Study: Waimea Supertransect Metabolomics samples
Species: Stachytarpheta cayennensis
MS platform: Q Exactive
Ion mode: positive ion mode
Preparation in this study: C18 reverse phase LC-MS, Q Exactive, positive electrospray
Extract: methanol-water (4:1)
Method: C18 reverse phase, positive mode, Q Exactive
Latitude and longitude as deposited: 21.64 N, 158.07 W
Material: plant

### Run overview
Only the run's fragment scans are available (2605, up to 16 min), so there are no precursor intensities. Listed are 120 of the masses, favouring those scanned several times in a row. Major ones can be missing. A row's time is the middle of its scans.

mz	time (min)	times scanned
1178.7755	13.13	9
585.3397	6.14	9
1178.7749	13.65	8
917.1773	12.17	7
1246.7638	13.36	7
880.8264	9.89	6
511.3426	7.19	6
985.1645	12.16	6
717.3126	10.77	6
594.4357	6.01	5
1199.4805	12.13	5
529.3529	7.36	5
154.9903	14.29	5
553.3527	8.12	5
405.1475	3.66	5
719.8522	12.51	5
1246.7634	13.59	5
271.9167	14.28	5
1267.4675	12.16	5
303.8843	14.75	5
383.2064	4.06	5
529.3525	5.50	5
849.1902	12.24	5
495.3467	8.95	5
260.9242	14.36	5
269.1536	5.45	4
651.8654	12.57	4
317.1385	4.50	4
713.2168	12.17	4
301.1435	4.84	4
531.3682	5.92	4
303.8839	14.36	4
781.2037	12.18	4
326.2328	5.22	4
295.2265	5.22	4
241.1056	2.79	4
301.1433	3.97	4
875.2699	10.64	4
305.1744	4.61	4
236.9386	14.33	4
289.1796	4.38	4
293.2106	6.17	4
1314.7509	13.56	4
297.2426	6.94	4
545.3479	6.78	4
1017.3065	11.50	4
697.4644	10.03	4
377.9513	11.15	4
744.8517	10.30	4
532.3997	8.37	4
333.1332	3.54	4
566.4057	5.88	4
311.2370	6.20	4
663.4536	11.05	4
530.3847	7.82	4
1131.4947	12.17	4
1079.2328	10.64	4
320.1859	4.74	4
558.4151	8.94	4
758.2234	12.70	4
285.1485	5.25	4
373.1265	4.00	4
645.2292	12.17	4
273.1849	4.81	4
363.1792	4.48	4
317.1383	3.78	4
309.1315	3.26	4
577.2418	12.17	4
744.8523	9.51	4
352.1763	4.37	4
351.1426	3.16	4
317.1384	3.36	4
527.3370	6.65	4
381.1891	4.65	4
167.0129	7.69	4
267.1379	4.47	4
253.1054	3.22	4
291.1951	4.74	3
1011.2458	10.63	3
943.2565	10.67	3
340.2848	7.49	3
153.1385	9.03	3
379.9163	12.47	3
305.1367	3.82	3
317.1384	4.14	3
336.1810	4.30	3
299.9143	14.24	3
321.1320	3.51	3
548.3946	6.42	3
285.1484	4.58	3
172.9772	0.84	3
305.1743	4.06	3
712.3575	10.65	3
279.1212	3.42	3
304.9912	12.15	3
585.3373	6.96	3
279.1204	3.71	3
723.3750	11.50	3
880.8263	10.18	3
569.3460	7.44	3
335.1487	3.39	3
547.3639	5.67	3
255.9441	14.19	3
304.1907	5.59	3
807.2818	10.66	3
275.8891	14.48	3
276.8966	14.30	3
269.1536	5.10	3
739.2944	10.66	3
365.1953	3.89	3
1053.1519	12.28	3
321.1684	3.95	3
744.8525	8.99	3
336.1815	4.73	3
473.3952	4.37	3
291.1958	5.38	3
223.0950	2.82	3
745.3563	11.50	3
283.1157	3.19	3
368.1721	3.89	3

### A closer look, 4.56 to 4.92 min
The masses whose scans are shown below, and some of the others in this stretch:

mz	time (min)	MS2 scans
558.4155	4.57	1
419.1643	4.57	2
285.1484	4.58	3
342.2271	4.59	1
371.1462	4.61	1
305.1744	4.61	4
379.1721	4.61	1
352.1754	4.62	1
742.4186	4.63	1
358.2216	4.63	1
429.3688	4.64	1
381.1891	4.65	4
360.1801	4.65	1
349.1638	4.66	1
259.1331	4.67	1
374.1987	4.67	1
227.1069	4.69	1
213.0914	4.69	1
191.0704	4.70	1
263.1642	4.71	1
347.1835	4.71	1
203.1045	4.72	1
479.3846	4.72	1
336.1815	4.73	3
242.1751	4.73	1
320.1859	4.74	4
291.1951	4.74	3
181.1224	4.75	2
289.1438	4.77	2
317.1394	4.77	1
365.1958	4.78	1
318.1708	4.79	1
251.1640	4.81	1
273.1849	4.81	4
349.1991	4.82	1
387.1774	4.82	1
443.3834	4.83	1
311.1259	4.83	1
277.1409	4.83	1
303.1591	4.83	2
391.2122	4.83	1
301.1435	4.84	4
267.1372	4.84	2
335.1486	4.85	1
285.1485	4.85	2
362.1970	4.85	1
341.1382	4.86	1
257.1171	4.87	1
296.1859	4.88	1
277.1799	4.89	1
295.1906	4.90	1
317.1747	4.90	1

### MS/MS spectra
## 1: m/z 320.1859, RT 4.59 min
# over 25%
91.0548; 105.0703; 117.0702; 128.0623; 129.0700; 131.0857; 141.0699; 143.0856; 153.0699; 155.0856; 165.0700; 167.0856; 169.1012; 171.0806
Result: Ion formula probably C18H26NO4+. Estimated probability 0.50.
Peak assignments: m/z 91.0548 C7H7+ | m/z 105.0703 C8H9+ | m/z 117.0702 C9H9+ | m/z 128.0623 C10H8+• | m/z 129.0700 C10H9+ | m/z 131.0857 C10H11+ | m/z 141.0699 C11H9+ | m/z 143.0856 C11H11+ | m/z 153.0699 C12H9+ | m/z 155.0856 C12H11+ | m/z 165.0700 C13H9+ | m/z 167.0856 C13H11+ | m/z 169.1012 C13H13+ | m/z 171.0806 C12H11O+

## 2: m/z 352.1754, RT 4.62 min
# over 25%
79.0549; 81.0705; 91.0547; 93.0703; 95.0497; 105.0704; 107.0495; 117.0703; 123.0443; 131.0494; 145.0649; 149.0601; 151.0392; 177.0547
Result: Tentative formulas, best first: C18H26NO6+, score 0.88. Assuming C18H26NO6+: assigned ions: 177.0547 C10H9O3+, 151.0392 C8H7O3+, 149.0601 C9H9O2+, 145.0649 C10H9O+, 131.0494 C9H7O+, 123.0443 C7H7O2+, 117.0703 C9H9+, 107.0495 C7H7O+, 105.0704 C8H9+, 95.0497 C6H7O+, 93.0703 C7H9+, 91.0547 C7H7+, 81.0705 C6H9+, 79.0549 C6H7+. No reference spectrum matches. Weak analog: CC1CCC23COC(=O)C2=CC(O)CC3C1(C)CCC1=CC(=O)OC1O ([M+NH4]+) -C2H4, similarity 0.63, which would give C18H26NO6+.

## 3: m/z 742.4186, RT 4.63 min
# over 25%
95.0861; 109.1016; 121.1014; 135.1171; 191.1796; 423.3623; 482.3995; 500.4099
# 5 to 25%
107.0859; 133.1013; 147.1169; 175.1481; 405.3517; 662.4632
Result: Neutral losses: SO3 to 662.4632. By mass alone: 147.1169 C11H15+, 135.1171 C10H15+, 133.1013 C10H13+, 121.1014 C9H13+, 109.1016 C8H13+, 107.0859 C8H11+, 95.0861 C7H11+. Tentative formulas, best first: C41H60NO11+, score 0.10. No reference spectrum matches.

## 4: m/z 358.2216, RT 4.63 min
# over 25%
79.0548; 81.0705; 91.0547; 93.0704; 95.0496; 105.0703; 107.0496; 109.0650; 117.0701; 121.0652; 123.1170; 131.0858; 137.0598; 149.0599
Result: Ion formula probably C18H32NO6+. Estimated probability 0.61.
Peak assignments: m/z 79.0548 C6H7+ | m/z 81.0705 C6H9+ | m/z 91.0547 C7H7+ | m/z 93.0704 C7H9+ | m/z 95.0496 C6H7O+ | m/z 105.0703 C8H9+ | m/z 107.0496 C7H7O+ | m/z 109.0650 C7H9O+ | m/z 117.0701 C9H9+ | m/z 121.0652 C8H9O+ | m/z 123.1170 C9H15+ | m/z 131.0858 C10H11+ | m/z 137.0598 C8H9O2+ | m/z 149.0599 C9H9O2+

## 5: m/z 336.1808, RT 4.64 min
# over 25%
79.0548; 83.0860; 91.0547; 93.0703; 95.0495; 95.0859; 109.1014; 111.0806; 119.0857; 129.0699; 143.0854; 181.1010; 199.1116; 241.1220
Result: Likely formula C18H22O5 ([M+NH4]+, ion C18H26NO5+). Estimated probability 0.90.
Peak assignments: m/z 79.0548 C6H7+ | m/z 83.0860 C6H11+ | m/z 91.0547 C7H7+ | m/z 93.0703 C7H9+ | m/z 95.0495 C6H7O+ | m/z 95.0859 C7H11+ | m/z 109.1014 C8H13+ | m/z 111.0806 C7H11O+ | m/z 119.0857 C9H11+ | m/z 129.0699 C10H9+ | m/z 143.0854 C11H11+ | m/z 181.1010 C14H13+ | m/z 199.1116 C14H15O+ | m/z 241.1220 C16H17O2+

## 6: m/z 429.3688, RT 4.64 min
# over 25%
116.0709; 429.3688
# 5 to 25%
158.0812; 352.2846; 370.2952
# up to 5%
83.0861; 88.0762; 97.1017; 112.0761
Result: Ion formula probably C24H49N2O4+. Estimated probability 0.69. Class: Carboxylic acids and derivatives.
Peak assignments: m/z 88.0762 C4H10NO+ | m/z 112.0761 C6H10NO+ | m/z 116.0709 C5H10NO2+ | m/z 158.0812 C7H12NO3+ | m/z 352.2846 C21H38NO3+ | m/z 370.2952 C21H40NO4+ (C3H9N lost) | m/z 429.3688 precursor

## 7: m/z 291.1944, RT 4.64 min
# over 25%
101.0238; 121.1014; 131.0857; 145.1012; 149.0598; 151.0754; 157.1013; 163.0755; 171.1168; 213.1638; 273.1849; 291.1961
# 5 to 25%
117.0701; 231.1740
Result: Ion formula C18H27O3+; adduct and structure open. Estimated probability 1.00.
Peak assignments: m/z 101.0238 C4H5O3+ | m/z 117.0701 C9H9+ | m/z 121.1014 C9H13+ | m/z 131.0857 C10H11+ | m/z 145.1012 C11H13+ | m/z 149.0598 C9H9O2+ | m/z 151.0754 C9H11O2+ | m/z 157.1013 C12H13+ | m/z 163.0755 C10H11O2+ | m/z 171.1168 C13H15+ | m/z 213.1638 C16H21+ (C2H6O3 lost) | m/z 231.1740 C16H23O+ (C2H4O2 lost) | m/z 273.1849 C18H25O2+ (H2O lost) | m/z 291.1961 precursor

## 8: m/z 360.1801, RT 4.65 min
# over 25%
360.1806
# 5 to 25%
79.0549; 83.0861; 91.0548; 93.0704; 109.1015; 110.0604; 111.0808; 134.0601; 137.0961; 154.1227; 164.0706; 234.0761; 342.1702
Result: Ion formula C20H26NO5+; adduct and structure open. Estimated probability 0.99.
Peak assignments: m/z 79.0549 C6H7+ | m/z 83.0861 C6H11+ | m/z 91.0548 C7H7+ | m/z 93.0704 C7H9+ | m/z 109.1015 C8H13+ | m/z 110.0604 C6H8NO+ | m/z 111.0808 C7H11O+ | m/z 134.0601 C8H8NO+ | m/z 137.0961 C9H13O+ | m/z 154.1227 C9H16NO+ | m/z 164.0706 C9H10NO2+ | m/z 234.0761 C12H12NO4+ | m/z 342.1702 C20H24NO4+ (H2O lost) | m/z 360.1806 precursor

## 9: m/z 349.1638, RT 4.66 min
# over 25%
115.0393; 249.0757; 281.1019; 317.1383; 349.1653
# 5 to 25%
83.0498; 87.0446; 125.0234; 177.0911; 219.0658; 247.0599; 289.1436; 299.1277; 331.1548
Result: Ion formula C19H25O6+; adduct and structure open. Estimated probability 0.99.
Peak assignments: m/z 83.0498 C5H7O+ | m/z 87.0446 C4H7O2+ | m/z 115.0393 C5H7O3+ | m/z 125.0234 C6H5O3+ | m/z 177.0911 C11H13O2+ | m/z 219.0658 C12H11O4+ | m/z 247.0599 C13H11O5+ | m/z 249.0757 C13H13O5+ | m/z 281.1019 C14H17O6+ (C5H8 lost) | m/z 289.1436 C17H21O4+ (C2H4O2 lost) | m/z 299.1277 C18H19O4+ | m/z 317.1383 C18H21O5+ (CH4O lost) | m/z 331.1548 C19H23O5+ (H2O lost) | m/z 349.1653 precursor

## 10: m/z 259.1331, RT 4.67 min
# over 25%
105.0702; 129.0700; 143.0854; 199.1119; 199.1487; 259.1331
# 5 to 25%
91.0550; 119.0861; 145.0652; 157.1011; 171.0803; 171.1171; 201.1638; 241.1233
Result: Ion formula C16H19O3+; adduct and structure open. Estimated probability 1.00.
Peak assignments: m/z 91.0550 C7H7+ | m/z 105.0702 C8H9+ | m/z 119.0861 C9H11+ | m/z 129.0700 C10H9+ | m/z 143.0854 C11H11+ | m/z 145.0652 C10H9O+ | m/z 157.1011 C12H13+ | m/z 171.0803 C12H11O+ (C4H8O2 lost) | m/z 171.1171 C13H15+ (C3H4O3 lost) | m/z 199.1119 C14H15O+ (C2H4O2 lost) | m/z 241.1233 C16H17O2+ (H2O lost) | m/z 259.1331 precursor

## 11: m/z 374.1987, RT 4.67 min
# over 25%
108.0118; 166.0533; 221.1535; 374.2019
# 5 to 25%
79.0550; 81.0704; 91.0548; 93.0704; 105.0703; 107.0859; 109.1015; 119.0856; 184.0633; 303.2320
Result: By mass alone: 119.0856 C9H11+, 109.1015 C8H13+, 107.0859 C8H11+, 105.0703 C8H9+, 93.0704 C7H9+, 91.0548 C7H7+, 81.0704 C6H9+, 79.0550 C6H7+. Commonly read as 91.0548 (benzyl or tropylium), though other structures fit. Tentative formulas, best first: C21H29ClN3O+, score 0.28. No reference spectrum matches.

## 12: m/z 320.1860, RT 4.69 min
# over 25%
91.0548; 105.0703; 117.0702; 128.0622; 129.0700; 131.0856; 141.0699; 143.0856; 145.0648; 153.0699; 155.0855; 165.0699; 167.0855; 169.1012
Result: Ion formula probably C18H26NO4+. Estimated probability 0.50.
Peak assignments: m/z 91.0548 C7H7+ | m/z 105.0703 C8H9+ | m/z 117.0702 C9H9+ | m/z 128.0622 C10H8+• | m/z 129.0700 C10H9+ | m/z 131.0856 C10H11+ | m/z 141.0699 C11H9+ | m/z 143.0856 C11H11+ | m/z 145.0648 C10H9O+ | m/z 153.0699 C12H9+ | m/z 155.0855 C12H11+ | m/z 165.0699 C13H9+ | m/z 167.0855 C13H11+ | m/z 169.1012 C13H13+

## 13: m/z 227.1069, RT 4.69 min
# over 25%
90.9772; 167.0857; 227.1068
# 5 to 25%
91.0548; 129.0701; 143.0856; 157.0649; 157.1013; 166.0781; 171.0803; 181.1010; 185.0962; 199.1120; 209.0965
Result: Ion formula C15H15O2+; adduct and structure open. Estimated probability 1.00.
Peak assignments: m/z 91.0548 C7H7+ | m/z 129.0701 C10H9+ (C5H6O2 lost) | m/z 143.0856 C11H11+ (C4H4O2 lost) | m/z 157.0649 C11H9O+ (C4H6O lost) | m/z 157.1013 C12H13+ (C3H2O2 lost) | m/z 166.0781 C13H10+• | m/z 167.0857 C13H11+ (C2H4O2 lost) | m/z 171.0803 C12H11O+ (C3H4O lost) | m/z 181.1010 C14H13+ (CH2O2 lost) | m/z 185.0962 C13H13O+ (C2H2O lost) | m/z 199.1120 C14H15O+ (CO lost) | m/z 209.0965 C15H13O+ (H2O lost) | m/z 227.1068 precursor

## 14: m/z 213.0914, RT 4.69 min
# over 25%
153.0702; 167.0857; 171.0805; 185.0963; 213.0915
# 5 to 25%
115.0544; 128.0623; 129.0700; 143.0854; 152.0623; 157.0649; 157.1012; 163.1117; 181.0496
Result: Ion formula C14H13O2+; adduct and structure open. Estimated probability 1.00.
Peak assignments: m/z 115.0544 C9H7+ (C5H6O2 lost) | m/z 128.0623 C10H8+• | m/z 129.0700 C10H9+ (C4H4O2 lost) | m/z 143.0854 C11H11+ (C3H2O2 lost) | m/z 152.0623 C12H8+• | m/z 153.0702 C12H9+ (C2H4O2 lost) | m/z 157.0649 C11H9O+ (C3H4O lost) | m/z 157.1012 C12H13+ (C2O2 lost) | m/z 167.0857 C13H11+ (CH2O2 lost) | m/z 171.0805 C12H11O+ (C2H2O lost) | m/z 185.0963 C13H13O+ (CO lost) | m/z 213.0915 precursor

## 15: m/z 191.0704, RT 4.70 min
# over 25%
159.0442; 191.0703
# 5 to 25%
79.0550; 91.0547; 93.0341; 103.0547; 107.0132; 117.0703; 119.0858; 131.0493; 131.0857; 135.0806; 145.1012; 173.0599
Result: Ion formula C11H11O3+; adduct and structure open. Estimated probability 0.99.
Peak assignments: m/z 79.0550 C6H7+ | m/z 91.0547 C7H7+ | m/z 93.0341 C6H5O+ (C5H6O2 lost) | m/z 103.0547 C8H7+ (C3H4O3 lost) | m/z 117.0703 C9H9+ (C2H2O3 lost) | m/z 119.0858 C9H11+ (C2O3 lost) | m/z 131.0493 C9H7O+ (C2H4O2 lost) | m/z 135.0806 C9H11O+ (C2O2 lost) | m/z 159.0442 C10H7O2+ (CH4O lost) | m/z 173.0599 C11H9O2+ (H2O lost) | m/z 191.0703 precursor

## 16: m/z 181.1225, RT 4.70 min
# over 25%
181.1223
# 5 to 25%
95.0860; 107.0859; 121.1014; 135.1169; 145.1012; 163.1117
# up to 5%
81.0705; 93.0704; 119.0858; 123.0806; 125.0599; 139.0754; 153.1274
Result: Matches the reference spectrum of Dihydroactinidiolide. Formula C11H16O2, ion [M+H]+, structure CC1(C)CCCC2(C)OC(=O)C=C12. Isomers are not excluded.
Peak assignments: m/z 81.0705 C6H9+ | m/z 93.0704 C7H9+ (C4H8O2 lost) | m/z 95.0860 C7H11+ (C4H6O2 lost) | m/z 107.0859 C8H11+ (C3H6O2 lost) | m/z 119.0858 C9H11+ (C2H6O2 lost) | m/z 121.1014 C9H13+ (C2H4O2 lost) | m/z 123.0806 C8H11O+ (C3H6O lost) | m/z 125.0599 C7H9O2+ (C4H8 lost) | m/z 135.1169 C10H15+ (CH2O2 lost) | m/z 139.0754 C8H11O2+ (C3H6 lost) | m/z 145.1012 C11H13+ (2 H2O lost) | m/z 153.1274 C10H17O+ (CO lost) | m/z 163.1117 C11H15O+ (H2O lost) | m/z 181.1223 precursor

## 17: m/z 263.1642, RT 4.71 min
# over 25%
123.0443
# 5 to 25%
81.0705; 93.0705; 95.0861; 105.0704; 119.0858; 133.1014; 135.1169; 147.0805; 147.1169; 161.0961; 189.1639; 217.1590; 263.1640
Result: Ion formula C16H23O3+; adduct and structure open. Estimated probability 0.99.
Peak assignments: m/z 81.0705 C6H9+ | m/z 93.0705 C7H9+ | m/z 95.0861 C7H11+ | m/z 105.0704 C8H9+ | m/z 119.0858 C9H11+ | m/z 123.0443 C7H7O2+ | m/z 133.1014 C10H13+ | m/z 135.1169 C10H15+ | m/z 147.0805 C10H11O+ | m/z 147.1169 C11H15+ | m/z 161.0961 C11H13O+ | m/z 189.1639 C14H21+ (C2H2O3 lost) | m/z 217.1590 C15H21O+ (CH2O2 lost) | m/z 263.1640 precursor

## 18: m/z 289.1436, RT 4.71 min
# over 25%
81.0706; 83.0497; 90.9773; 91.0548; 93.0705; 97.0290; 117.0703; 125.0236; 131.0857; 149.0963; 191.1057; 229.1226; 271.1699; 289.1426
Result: Ion formula C17H21O4+; adduct and structure open. Estimated probability 1.00.
Peak assignments: m/z 81.0706 C6H9+ | m/z 83.0497 C5H7O+ | m/z 91.0548 C7H7+ | m/z 93.0705 C7H9+ | m/z 97.0290 C5H5O2+ | m/z 117.0703 C9H9+ | m/z 125.0236 C6H5O3+ | m/z 131.0857 C10H11+ | m/z 149.0963 C10H13O+ | m/z 229.1226 C15H17O2+ (C2H4O2 lost) | m/z 289.1426 precursor

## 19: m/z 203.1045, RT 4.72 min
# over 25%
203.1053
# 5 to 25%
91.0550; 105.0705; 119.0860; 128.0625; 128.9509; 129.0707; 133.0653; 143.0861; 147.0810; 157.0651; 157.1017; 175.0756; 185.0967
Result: Appears at about the same time as scan 16, and together they fit one molecule, C11H16O2, as [M+H]+ there and [M+Na]+ here. [M+Na]+ of C11H16O2, probably Dihydroactinidiolide, CC1(C)CCCC2(C)OC(=O)C=C12. This ion alone may not settle the call. Estimated probability 0.82.
Peak assignments: m/z 91.0550 C7H7+ | m/z 105.0705 C8H9+ (C3H7NaO2 lost) | m/z 119.0860 C9H11+ (C2H5NaO2 lost) | m/z 129.0707 C10H9+ | m/z 133.0653 C9H9O+ | m/z 143.0861 C11H11+ | m/z 147.0810 C10H11O+ | m/z 203.1053 precursor

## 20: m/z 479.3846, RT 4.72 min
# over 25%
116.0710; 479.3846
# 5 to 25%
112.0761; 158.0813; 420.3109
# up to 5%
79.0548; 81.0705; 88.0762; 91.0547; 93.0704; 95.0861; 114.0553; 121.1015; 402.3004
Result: Ion formula probably C28H51N2O4+. Estimated probability 0.88.
Peak assignments: m/z 79.0548 C6H7+ | m/z 81.0705 C6H9+ | m/z 88.0762 C4H10NO+ | m/z 91.0547 C7H7+ | m/z 93.0704 C7H9+ | m/z 95.0861 C7H11+ | m/z 112.0761 C6H10NO+ | m/z 114.0553 C5H8NO2+ | m/z 116.0710 C5H10NO2+ | m/z 121.1015 C9H13+ | m/z 158.0813 C7H12NO3+ | m/z 402.3004 C25H40NO3+ | m/z 420.3109 C25H42NO4+ (C3H9N lost) | m/z 479.3846 precursor

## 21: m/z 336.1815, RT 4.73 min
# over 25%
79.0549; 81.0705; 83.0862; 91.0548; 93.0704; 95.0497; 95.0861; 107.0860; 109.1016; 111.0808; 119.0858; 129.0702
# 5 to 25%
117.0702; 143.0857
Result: Likely formula C18H22O5 ([M+NH4]+, ion C18H26NO5+). Estimated probability 0.94.
Peak assignments: m/z 79.0549 C6H7+ | m/z 81.0705 C6H9+ | m/z 83.0862 C6H11+ | m/z 91.0548 C7H7+ | m/z 93.0704 C7H9+ | m/z 95.0497 C6H7O+ | m/z 95.0861 C7H11+ | m/z 107.0860 C8H11+ | m/z 109.1016 C8H13+ | m/z 111.0808 C7H11O+ | m/z 117.0702 C9H9+ | m/z 119.0858 C9H11+ | m/z 129.0702 C10H9+ | m/z 143.0857 C11H11+

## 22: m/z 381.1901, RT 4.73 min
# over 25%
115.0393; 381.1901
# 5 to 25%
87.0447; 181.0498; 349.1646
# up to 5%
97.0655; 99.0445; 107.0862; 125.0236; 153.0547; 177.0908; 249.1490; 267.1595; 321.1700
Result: Ion formula probably C20H29O7+. This ion alone may not settle the call. Estimated probability 0.74.
Peak assignments: m/z 87.0447 C4H7O2+ | m/z 97.0655 C6H9O+ | m/z 115.0393 C5H7O3+ | m/z 125.0236 C6H5O3+ | m/z 153.0547 C8H9O3+ | m/z 177.0908 C11H13O2+ | m/z 181.0498 C9H9O4+ | m/z 349.1646 C19H25O6+ (CH4O lost) | m/z 381.1901 precursor

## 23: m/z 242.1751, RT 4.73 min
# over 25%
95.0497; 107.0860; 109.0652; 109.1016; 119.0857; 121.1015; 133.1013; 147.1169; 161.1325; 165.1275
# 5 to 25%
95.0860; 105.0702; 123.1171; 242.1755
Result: Likely formula C13H20O3 ([M+NH4]+, ion C13H24NO3+). Estimated probability 0.99.
Peak assignments: m/z 95.0497 C6H7O+ | m/z 95.0860 C7H11+ | m/z 105.0702 C8H9+ | m/z 107.0860 C8H11+ | m/z 109.0652 C7H9O+ | m/z 109.1016 C8H13+ | m/z 119.0857 C9H11+ | m/z 121.1015 C9H13+ | m/z 123.1171 C9H15+ | m/z 133.1013 C10H13+ | m/z 147.1169 C11H15+ | m/z 161.1325 C12H17+ | m/z 165.1275 C11H17O+ (C2H7NO2 lost) | m/z 242.1755 precursor

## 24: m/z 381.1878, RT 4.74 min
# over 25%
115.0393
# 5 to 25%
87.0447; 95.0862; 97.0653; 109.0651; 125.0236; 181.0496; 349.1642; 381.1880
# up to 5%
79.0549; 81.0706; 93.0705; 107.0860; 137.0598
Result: By mass alone: 125.0236 C6H5O3+, 115.0393 C5H7O3+, 109.0651 C7H9O+, 97.0653 C6H9O+, 95.0862 C7H11+, 87.0447 C4H7O2+. Tentative formulas, best first: C18H30NaO7+, score 0.18. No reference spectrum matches.

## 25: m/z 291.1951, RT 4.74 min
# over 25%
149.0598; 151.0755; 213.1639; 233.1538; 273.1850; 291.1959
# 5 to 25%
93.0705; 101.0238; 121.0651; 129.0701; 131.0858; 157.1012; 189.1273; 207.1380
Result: Ion formula C18H27O3+; adduct and structure open. Estimated probability 1.00.
Peak assignments: m/z 93.0705 C7H9+ | m/z 101.0238 C4H5O3+ | m/z 121.0651 C8H9O+ | m/z 129.0701 C10H9+ | m/z 131.0858 C10H11+ | m/z 149.0598 C9H9O2+ | m/z 151.0755 C9H11O2+ | m/z 157.1012 C12H13+ | m/z 189.1273 C13H17O+ | m/z 207.1380 C13H19O2+ (C5H8O lost) | m/z 213.1639 C16H21+ (C2H6O3 lost) | m/z 233.1538 C15H21O2+ (C3H6O lost) | m/z 273.1850 C18H25O2+ (H2O lost) | m/z 291.1959 precursor

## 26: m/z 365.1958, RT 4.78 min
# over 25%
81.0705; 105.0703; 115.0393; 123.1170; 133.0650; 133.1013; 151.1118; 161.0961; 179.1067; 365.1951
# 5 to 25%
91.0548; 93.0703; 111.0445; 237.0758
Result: Ion formula C20H29O6+; adduct and structure open. Estimated probability 1.00.
Peak assignments: m/z 81.0705 C6H9+ | m/z 91.0548 C7H7+ | m/z 93.0703 C7H9+ | m/z 105.0703 C8H9+ | m/z 111.0445 C6H7O2+ | m/z 115.0393 C5H7O3+ | m/z 123.1170 C9H15+ | m/z 133.0650 C9H9O+ | m/z 133.1013 C10H13+ | m/z 151.1118 C10H15O+ | m/z 161.0961 C11H13O+ | m/z 179.1067 C11H15O2+ | m/z 237.0758 C12H13O5+ | m/z 365.1951 precursor

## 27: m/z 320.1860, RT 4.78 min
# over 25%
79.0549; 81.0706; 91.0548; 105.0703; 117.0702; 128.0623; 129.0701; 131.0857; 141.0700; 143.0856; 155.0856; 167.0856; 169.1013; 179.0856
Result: Ion formula probably C18H26NO4+. Estimated probability 0.50.
Peak assignments: m/z 79.0549 C6H7+ | m/z 81.0706 C6H9+ | m/z 91.0548 C7H7+ | m/z 105.0703 C8H9+ | m/z 117.0702 C9H9+ | m/z 128.0623 C10H8+• | m/z 129.0701 C10H9+ | m/z 131.0857 C10H11+ | m/z 141.0700 C11H9+ | m/z 143.0856 C11H11+ | m/z 155.0856 C12H11+ | m/z 167.0856 C13H11+ | m/z 169.1013 C13H13+

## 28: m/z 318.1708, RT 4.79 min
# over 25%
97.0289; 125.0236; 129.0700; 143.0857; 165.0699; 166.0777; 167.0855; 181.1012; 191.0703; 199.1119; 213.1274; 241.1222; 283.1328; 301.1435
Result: Tentative formulas, best first: C18H24NO4+, score 0.85. Top candidate: [M+NH4]+ of C18H20O4. Assuming C18H24NO4+: assigned ions: 301.1435 C18H21O4+, 283.1328 C18H19O3+, 241.1222 C16H17O2+, 213.1274 C15H17O+, 199.1119 C14H15O+, 191.0703 C11H11O3+, 181.1012 C14H13+, 167.0855 C13H11+, 165.0699 C13H9+, 143.0857 C11H11+, 129.0700 C10H9+, 125.0236 C6H5O3+, 97.0289 C5H5O2+. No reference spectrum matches.

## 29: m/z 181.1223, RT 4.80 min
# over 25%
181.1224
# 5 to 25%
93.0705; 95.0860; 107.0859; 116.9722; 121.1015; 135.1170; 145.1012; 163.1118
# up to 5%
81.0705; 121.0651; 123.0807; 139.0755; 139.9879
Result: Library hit: Dihydroactinidiolide; C11H16O2; [M+H]+; O=C1C=C2C(C)(C)CCCC2(C)O1. Isomers are not excluded.
Peak assignments: m/z 81.0705 C6H9+ | m/z 93.0705 C7H9+ (C4H8O2 lost) | m/z 95.0860 C7H11+ (C4H6O2 lost) | m/z 107.0859 C8H11+ (C3H6O2 lost) | m/z 121.0651 C8H9O+ (C3H8O lost) | m/z 121.1015 C9H13+ (C2H4O2 lost) | m/z 123.0807 C8H11O+ (C3H6O lost) | m/z 135.1170 C10H15+ (CH2O2 lost) | m/z 139.0755 C8H11O2+ (C3H6 lost) | m/z 145.1012 C11H13+ (2 H2O lost) | m/z 163.1118 C11H15O+ (H2O lost) | m/z 181.1224 precursor

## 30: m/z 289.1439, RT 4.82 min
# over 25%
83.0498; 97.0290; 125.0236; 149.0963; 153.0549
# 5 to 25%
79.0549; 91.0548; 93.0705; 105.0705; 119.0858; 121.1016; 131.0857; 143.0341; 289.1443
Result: Ion formula C17H21O4+; adduct and structure open. Estimated probability 1.00.
Peak assignments: m/z 79.0549 C6H7+ | m/z 83.0498 C5H7O+ | m/z 91.0548 C7H7+ | m/z 93.0705 C7H9+ | m/z 97.0290 C5H5O2+ | m/z 105.0705 C8H9+ | m/z 119.0858 C9H11+ | m/z 121.1016 C9H13+ | m/z 125.0236 C6H5O3+ | m/z 131.0857 C10H11+ | m/z 143.0341 C6H7O4+ | m/z 149.0963 C10H13O+ | m/z 153.0549 C8H9O3+ | m/z 289.1443 precursor

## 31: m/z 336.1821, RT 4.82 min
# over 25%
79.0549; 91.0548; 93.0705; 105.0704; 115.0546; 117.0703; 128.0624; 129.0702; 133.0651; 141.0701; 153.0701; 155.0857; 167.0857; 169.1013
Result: Likely formula C18H22O5 ([M+NH4]+, ion C18H26NO5+). Estimated probability 0.72.
Peak assignments: m/z 79.0549 C6H7+ | m/z 91.0548 C7H7+ | m/z 93.0705 C7H9+ | m/z 105.0704 C8H9+ | m/z 115.0546 C9H7+ | m/z 117.0703 C9H9+ | m/z 128.0624 C10H8+• | m/z 129.0702 C10H9+ | m/z 133.0651 C9H9O+ | m/z 141.0701 C11H9+ | m/z 153.0701 C12H9+ | m/z 155.0857 C12H11+ | m/z 167.0857 C13H11+ | m/z 169.1013 C13H13+

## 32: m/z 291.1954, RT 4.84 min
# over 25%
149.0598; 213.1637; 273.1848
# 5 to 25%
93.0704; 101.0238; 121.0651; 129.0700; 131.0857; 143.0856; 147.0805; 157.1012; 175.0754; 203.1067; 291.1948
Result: Ion formula C18H27O3+; adduct and structure open. Estimated probability 1.00.
Peak assignments: m/z 93.0704 C7H9+ | m/z 101.0238 C4H5O3+ | m/z 121.0651 C8H9O+ | m/z 129.0700 C10H9+ | m/z 131.0857 C10H11+ | m/z 143.0856 C11H11+ | m/z 147.0805 C10H11O+ | m/z 149.0598 C9H9O2+ | m/z 157.1012 C12H13+ | m/z 175.0754 C11H11O2+ | m/z 203.1067 C13H15O2+ (C5H12O lost) | m/z 213.1637 C16H21+ (C2H6O3 lost) | m/z 273.1848 C18H25O2+ (H2O lost) | m/z 291.1948 precursor

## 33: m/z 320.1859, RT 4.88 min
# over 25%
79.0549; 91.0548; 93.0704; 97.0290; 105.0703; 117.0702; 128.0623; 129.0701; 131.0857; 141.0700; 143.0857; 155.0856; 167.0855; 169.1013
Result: Ion formula probably C18H26NO4+. Estimated probability 0.50.
Peak assignments: m/z 79.0549 C6H7+ | m/z 91.0548 C7H7+ | m/z 93.0704 C7H9+ | m/z 97.0290 C5H5O2+ | m/z 105.0703 C8H9+ | m/z 117.0702 C9H9+ | m/z 128.0623 C10H8+• | m/z 129.0701 C10H9+ | m/z 131.0857 C10H11+ | m/z 141.0700 C11H9+ | m/z 143.0857 C11H11+ | m/z 155.0856 C12H11+ | m/z 167.0855 C13H11+ | m/z 169.1013 C13H13+

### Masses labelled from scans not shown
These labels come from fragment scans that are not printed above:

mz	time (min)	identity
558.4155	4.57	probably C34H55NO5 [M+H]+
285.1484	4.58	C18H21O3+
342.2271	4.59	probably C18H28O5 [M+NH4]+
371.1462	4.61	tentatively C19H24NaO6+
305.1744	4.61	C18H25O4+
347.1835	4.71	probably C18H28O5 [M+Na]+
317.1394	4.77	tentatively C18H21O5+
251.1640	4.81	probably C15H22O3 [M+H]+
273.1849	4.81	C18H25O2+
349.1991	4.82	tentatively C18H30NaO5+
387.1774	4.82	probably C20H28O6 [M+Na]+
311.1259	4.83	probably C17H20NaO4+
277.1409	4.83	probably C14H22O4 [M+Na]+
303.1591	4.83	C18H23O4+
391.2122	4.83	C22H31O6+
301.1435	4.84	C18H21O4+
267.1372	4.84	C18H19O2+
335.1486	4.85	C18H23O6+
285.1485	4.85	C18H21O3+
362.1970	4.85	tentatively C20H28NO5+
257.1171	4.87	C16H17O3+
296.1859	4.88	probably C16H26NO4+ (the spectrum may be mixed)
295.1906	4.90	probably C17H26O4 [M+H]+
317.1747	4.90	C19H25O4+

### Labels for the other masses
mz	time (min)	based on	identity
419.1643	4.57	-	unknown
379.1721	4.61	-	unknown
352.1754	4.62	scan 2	unknown
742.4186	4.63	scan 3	unknown
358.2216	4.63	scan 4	tentatively C18H32NO6+
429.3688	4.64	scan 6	tentatively C24H49N2O4+
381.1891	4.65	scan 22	tentatively C20H29O7+
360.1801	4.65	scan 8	C20H26NO5+
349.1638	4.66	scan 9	C19H25O6+
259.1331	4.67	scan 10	C16H19O3+
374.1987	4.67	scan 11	unknown
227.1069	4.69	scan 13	C15H15O2+
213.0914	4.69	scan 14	C14H13O2+
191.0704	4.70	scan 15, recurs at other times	C11H11O3+ (perhaps background, or a peak's tail)
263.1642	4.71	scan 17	C16H23O3+
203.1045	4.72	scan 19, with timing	probably [M+Na]+ of the molecule that gives 181.1224 (putatively Dihydroactinidiolide)
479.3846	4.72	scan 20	tentatively C28H51N2O4+
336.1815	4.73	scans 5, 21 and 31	probably C18H22O5 [M+NH4]+
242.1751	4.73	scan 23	probably C13H20O3 [M+NH4]+
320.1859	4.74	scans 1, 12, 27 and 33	tentatively C18H26NO4+
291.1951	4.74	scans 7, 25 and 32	C18H27O3+
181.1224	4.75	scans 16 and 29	putatively Dihydroactinidiolide, C11H16O2 [M+H]+
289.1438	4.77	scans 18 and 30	C17H21O4+
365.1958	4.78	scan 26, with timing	probably [M+H]+ of the molecule that gives 387.1774 (C20H28O6)
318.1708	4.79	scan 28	unknown
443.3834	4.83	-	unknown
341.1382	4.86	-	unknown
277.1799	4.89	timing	probably [M+H-H2O]+ of the molecule that gives 295.1906 (C17H26O4)

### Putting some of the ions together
- At 4.75 min, 2 masses probably come from one molecule, putatively Dihydroactinidiolide (C11H16O2): 181.1224 [M+H]+ and 203.1045 [M+Na]+.
- At 4.82 min, 2 masses probably come from one molecule, C20H28O6: 387.1774 [M+Na]+ and 365.1958 [M+H]+.
- At 4.90 min, 2 masses probably come from one molecule, C17H26O4: 295.1906 [M+H]+ and 277.1799 [M+H-H2O]+.